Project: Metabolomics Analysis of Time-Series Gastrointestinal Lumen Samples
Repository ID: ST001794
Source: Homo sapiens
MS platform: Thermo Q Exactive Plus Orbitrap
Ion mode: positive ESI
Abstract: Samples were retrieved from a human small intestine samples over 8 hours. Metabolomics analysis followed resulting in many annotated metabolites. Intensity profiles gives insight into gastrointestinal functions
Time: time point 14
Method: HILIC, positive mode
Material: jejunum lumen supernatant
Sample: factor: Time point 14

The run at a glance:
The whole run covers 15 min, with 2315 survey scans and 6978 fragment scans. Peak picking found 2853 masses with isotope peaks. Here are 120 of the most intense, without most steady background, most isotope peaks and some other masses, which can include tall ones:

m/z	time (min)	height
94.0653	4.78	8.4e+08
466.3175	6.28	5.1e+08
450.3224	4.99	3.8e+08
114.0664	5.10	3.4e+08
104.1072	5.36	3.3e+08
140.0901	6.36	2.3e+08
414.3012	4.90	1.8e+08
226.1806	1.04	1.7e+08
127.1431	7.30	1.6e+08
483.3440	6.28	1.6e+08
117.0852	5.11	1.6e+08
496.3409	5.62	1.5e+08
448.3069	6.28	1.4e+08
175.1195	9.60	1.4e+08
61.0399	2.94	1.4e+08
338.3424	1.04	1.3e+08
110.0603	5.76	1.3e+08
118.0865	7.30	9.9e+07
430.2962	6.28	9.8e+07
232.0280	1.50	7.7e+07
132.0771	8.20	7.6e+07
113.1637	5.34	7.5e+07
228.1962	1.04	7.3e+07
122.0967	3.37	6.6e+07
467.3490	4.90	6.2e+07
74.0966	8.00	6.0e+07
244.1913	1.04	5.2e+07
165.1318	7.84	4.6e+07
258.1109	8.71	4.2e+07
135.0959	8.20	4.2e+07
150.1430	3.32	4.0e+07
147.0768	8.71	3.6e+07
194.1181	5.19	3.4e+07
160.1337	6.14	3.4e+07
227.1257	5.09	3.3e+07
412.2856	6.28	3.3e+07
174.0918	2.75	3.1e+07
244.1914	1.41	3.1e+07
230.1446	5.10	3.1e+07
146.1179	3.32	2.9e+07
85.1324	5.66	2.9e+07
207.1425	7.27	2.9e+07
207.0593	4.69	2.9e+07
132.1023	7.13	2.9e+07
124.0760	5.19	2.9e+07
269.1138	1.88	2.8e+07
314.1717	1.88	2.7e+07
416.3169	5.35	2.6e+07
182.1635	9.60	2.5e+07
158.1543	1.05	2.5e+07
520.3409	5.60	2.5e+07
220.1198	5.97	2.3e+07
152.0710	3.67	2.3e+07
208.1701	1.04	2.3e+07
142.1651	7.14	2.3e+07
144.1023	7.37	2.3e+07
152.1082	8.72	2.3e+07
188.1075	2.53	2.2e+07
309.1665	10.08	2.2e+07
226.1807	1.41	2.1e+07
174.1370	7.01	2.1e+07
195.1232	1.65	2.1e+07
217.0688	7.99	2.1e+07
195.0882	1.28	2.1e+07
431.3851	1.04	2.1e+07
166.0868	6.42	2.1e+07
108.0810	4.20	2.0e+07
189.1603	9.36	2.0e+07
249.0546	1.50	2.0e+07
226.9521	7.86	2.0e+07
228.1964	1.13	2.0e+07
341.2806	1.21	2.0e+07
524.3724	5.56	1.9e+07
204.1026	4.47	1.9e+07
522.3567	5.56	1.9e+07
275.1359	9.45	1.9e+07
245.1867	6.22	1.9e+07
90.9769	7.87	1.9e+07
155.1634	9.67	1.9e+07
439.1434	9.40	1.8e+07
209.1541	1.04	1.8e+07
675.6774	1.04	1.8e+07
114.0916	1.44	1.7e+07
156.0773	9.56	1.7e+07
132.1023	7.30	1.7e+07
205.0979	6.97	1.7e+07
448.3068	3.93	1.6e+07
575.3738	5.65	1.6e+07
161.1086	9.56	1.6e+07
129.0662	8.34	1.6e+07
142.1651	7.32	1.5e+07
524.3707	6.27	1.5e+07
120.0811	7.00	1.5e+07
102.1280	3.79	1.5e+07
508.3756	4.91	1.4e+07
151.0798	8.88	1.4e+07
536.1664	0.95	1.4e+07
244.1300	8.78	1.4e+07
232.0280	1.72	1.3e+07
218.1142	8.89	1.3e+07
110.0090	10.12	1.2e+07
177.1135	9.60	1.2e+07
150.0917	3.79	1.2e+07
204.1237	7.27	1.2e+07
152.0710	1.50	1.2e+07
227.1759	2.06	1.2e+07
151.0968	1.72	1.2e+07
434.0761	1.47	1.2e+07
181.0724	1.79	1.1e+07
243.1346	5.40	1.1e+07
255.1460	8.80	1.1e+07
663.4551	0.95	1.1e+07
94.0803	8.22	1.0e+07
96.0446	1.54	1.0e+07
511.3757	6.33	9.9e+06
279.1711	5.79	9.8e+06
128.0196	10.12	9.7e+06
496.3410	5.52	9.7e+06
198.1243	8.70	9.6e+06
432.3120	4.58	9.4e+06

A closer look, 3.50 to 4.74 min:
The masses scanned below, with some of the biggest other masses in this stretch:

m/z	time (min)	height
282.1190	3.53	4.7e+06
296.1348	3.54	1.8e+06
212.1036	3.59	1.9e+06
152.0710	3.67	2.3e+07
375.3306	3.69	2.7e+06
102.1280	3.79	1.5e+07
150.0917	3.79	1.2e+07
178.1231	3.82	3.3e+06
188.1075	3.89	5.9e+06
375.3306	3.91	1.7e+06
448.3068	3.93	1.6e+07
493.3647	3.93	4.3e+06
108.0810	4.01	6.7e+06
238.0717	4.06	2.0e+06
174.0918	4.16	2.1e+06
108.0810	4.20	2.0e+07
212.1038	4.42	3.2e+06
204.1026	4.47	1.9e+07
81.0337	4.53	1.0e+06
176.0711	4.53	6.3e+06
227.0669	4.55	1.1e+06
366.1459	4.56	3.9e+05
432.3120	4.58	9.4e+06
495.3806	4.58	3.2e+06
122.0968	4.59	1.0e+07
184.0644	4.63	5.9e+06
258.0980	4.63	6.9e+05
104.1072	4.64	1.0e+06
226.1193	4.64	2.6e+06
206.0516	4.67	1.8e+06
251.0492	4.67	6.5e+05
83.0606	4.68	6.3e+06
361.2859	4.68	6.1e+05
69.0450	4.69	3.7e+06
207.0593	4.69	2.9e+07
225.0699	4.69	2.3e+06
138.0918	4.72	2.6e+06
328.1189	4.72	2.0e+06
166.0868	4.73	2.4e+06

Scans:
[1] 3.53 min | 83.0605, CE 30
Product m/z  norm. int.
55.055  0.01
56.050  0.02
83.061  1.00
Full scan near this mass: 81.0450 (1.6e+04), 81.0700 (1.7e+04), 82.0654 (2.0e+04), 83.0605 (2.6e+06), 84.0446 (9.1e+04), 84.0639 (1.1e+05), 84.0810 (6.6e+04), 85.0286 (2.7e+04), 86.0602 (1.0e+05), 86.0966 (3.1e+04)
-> Ion C4H7N2+, likely [M+H]+ of C4H6N2; structure open. Confidence 0.93.
Structure candidates for C4H6N2 [M+H]+, most likely first: Fomepizole, Cc1cn[nH]c1 (35%) | 4-methylimidazole, Cc1cnc[nH]1 (5%) | N-methylpyrazole, Cn1cccn1 (4%) | 5-methyl-1H-pyrazole, Cc1ccn[nH]1 (3%) | 1-Methylimidazole, Cn1ccnc1 (3%) | something else (50%)

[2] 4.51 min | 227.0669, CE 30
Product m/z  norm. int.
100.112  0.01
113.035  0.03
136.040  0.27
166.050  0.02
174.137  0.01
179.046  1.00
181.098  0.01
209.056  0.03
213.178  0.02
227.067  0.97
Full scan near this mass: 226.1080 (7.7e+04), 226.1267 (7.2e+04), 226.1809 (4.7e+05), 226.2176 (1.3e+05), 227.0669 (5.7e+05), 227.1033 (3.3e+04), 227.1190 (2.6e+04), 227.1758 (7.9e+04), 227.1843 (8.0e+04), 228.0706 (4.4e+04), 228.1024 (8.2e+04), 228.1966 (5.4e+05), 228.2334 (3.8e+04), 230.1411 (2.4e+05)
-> Level 2: C9H10N2O5 | [M+H]+ | O=c1ccn2c(n1)OC1C(O)C(CO)OC12

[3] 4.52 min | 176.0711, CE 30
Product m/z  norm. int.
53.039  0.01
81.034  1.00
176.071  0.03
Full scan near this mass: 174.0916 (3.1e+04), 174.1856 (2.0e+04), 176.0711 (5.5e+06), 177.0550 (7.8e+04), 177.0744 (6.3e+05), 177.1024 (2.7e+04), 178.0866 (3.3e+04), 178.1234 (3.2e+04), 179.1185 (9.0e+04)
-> Composition C10H10NO2+; not identified further. Confidence 0.98.

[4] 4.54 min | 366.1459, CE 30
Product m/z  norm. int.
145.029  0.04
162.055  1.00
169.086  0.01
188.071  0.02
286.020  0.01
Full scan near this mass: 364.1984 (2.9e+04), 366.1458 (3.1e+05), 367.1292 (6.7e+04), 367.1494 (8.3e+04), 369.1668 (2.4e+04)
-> Ion formula probably C20H20N3O4+. Confidence 0.85.

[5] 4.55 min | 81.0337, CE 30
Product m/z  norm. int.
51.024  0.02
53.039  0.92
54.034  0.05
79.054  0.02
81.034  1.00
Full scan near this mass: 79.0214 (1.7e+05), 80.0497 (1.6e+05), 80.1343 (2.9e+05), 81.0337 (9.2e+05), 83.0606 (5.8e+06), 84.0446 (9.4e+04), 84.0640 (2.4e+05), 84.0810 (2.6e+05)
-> Appears at about the same time as scan 3, which has this ion among its fragments, so it may be a piece broken off in the ion source. From this scan alone: Composition C5H5O+; not identified further. Confidence 1.00.

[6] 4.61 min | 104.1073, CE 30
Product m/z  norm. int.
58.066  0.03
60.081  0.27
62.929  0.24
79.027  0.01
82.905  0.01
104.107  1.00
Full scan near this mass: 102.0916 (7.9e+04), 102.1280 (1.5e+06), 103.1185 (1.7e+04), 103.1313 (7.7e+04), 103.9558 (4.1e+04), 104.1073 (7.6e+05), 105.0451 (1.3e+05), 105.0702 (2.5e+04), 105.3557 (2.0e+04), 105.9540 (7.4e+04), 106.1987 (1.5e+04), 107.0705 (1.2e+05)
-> Composition C5H14NO+; not identified further. Confidence 1.00. Class: Organonitrogen compounds. May be an in-source fragment.

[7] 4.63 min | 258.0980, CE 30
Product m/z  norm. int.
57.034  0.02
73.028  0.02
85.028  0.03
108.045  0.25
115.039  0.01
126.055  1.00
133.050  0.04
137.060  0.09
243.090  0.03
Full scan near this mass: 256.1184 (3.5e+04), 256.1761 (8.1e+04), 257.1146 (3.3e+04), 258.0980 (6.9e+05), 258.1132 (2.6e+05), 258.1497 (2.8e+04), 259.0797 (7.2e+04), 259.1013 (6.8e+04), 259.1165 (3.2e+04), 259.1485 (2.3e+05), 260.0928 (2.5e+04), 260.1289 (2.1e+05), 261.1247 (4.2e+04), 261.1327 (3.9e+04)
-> Fragment formulas: 133.050 C5H9O4+, 126.055 C6H8NO2+, 108.045 C6H6NO+, 85.028 C4H5O2+, 73.028 C3H5O2+, 57.034 C3H5O+. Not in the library, but it fragments like 5-Methyluridine (Cc1cn(C2OC(CO)C(O)C2O)c(=O)[nH]c1=O) offset by -0.9952 = +CH -N. So [M+H]+ of C11H15NO6. The formula is firmer than the structure.

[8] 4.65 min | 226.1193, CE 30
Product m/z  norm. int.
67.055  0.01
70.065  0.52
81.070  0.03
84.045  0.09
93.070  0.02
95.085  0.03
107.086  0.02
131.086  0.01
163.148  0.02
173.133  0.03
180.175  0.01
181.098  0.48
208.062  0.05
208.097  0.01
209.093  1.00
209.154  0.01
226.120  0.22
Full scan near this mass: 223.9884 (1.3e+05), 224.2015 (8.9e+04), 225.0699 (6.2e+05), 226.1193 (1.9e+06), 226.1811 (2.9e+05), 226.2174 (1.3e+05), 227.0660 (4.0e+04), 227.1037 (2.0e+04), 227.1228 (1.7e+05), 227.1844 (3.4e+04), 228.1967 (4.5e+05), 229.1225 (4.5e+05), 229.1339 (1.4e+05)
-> Assigned ions: 209.093 C10H13N2O3+, 70.065 C4H8N+. Ion C10H16N3O3+, likely [M+H]+ of C10H15N3O3; structure open. Confidence 0.85. Class: Carboxylic acids and derivatives.
Structure candidates for C10H15N3O3 [M+H]+, most likely first: NC(=O)CCC1NC(=O)C2CCCN2C1=O (in silico) (20%) | NC(=O)C1CCC(=O)N2CCCC2C(=O)N1 (4%) | NC(=O)C1CCCN1C(=O)C1CCC(=O)N1 (3%) | something else (73%)

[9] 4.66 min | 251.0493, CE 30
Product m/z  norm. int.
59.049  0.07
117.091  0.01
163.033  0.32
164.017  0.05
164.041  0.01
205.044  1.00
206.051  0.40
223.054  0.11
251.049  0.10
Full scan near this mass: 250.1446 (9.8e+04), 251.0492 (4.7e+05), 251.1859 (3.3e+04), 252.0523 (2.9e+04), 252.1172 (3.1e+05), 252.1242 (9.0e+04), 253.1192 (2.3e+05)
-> Ion C11H11N2O3S+, likely [M+H]+ of C11H10N2O3S; structure open. Confidence 0.86.

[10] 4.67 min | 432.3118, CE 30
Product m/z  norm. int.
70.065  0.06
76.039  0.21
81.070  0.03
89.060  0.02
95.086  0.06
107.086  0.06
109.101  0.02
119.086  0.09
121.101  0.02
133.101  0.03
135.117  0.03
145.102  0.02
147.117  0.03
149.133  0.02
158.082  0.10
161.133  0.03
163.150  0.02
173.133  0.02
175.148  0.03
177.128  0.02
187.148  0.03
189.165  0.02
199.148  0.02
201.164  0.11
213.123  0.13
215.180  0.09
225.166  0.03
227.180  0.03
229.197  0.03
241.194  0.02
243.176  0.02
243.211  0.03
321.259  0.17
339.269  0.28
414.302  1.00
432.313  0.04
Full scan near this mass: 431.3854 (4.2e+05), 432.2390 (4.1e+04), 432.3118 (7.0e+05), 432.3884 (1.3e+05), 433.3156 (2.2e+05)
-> Composition C26H42NO4+; not identified further. Confidence 1.00.

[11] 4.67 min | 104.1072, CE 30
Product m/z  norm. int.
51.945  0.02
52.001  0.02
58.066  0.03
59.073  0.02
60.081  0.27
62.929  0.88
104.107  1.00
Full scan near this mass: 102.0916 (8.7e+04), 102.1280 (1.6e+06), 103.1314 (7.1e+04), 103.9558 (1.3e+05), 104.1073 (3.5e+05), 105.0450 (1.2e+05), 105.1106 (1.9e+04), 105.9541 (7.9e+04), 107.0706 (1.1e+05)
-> Composition C5H14NO+; not identified further. May be an in-source fragment.

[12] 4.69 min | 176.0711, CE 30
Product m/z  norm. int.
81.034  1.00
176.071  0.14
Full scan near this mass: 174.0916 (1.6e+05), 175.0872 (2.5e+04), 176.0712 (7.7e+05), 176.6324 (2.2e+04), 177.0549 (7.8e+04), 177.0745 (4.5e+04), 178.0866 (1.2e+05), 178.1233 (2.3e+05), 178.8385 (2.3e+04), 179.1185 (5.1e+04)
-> Composition C10H10NO2+; not identified further. A better scan would help confirm this. Confidence 0.96.

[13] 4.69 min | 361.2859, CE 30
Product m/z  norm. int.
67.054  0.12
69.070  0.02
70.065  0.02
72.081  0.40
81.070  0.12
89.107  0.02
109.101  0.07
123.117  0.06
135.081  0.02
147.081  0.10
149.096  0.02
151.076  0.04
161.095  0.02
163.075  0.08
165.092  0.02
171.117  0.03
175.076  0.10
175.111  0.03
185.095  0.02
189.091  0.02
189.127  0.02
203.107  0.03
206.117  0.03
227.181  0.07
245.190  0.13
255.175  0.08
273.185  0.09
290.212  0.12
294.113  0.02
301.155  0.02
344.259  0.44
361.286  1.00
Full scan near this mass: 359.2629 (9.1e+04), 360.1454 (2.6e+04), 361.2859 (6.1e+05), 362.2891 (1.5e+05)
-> Composition C22H37N2O2+; not identified further. Confidence 0.99.

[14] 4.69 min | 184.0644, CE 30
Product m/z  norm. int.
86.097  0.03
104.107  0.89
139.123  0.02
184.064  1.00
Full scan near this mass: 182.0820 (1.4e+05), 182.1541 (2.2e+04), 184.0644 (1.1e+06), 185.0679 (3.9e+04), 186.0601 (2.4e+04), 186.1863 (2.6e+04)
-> Tentatively choline sulfate, C[N+](C)(C)CCOS(=O)(=O)[O-] (C5H13NO4S, [M+H]+). Confidence 0.63. Class: Organic sulfuric acids and derivatives.
Structure candidates for C5H13NO4S [M+H]+, most likely first: choline sulfate, C[N+](C)(C)CCOS(=O)(=O)[O-] (63%) | CCCNCCOS(=O)(=O)O (in silico) (5%) | something else (32%)

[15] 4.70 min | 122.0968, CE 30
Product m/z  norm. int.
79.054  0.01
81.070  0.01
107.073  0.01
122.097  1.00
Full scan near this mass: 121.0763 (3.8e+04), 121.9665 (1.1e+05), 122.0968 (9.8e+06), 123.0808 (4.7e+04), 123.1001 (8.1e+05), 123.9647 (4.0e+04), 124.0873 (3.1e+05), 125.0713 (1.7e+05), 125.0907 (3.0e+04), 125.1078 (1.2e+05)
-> Peaks explained: 81.070 C6H9+, 79.054 C6H7+. Composition C8H12N+; not identified further. Confidence 1.00.

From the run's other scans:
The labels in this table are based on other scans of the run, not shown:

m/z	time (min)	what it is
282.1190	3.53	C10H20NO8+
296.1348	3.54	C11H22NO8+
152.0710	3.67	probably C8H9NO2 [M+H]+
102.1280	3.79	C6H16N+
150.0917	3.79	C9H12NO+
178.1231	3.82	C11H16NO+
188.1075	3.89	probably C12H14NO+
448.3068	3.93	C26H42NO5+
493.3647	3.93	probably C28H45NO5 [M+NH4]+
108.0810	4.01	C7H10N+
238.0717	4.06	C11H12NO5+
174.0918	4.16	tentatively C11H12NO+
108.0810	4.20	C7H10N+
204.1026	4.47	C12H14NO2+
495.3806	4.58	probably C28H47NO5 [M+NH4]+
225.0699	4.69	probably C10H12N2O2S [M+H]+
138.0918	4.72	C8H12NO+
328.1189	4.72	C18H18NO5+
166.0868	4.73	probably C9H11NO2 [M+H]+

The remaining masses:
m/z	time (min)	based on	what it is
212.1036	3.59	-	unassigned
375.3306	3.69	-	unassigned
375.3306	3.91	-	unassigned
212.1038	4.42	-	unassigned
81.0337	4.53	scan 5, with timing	C5H5O+, probably an in-source fragment of the molecule that gives 176.0711 (C10H10NO2+)
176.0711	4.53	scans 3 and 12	C10H10NO2+
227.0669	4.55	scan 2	putatively O=c1ccn2c(n1)OC1C(O)C(CO)OC12, C9H10N2O5 [M+H]+
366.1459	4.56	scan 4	tentatively C20H20N3O4+
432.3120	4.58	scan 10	C26H42NO4+
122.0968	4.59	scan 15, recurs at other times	C8H12N+ (perhaps background, or a peak's tail)
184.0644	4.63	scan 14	tentatively choline sulfate, C5H13NO4S [M+H]+
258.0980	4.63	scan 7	probably C11H15NO6 [M+H]+
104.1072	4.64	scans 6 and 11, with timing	C5H14NO+, probably an in-source fragment of the molecule that gives 184.0644 (tentatively choline sulfate)
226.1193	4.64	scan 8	probably C10H15N3O3 [M+H]+
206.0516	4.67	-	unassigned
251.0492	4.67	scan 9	probably C11H10N2O3S [M+H]+
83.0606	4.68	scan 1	probably C4H6N2 [M+H]+
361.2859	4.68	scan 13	C22H37N2O2+
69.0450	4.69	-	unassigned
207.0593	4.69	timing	probably [M+H-H2O]+ of the molecule that gives 225.0699 (C10H12N2O2S)

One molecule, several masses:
- At 4.63 min, 2 masses probably come from one molecule, tentatively choline sulfate (C5H13NO4S): 184.0644 [M+H]+ and 104.1072 fragment.
- At 4.69 min, 2 masses probably come from one molecule, C10H12N2O2S: 225.0699 [M+H]+ and 207.0593 [M+H-H2O]+.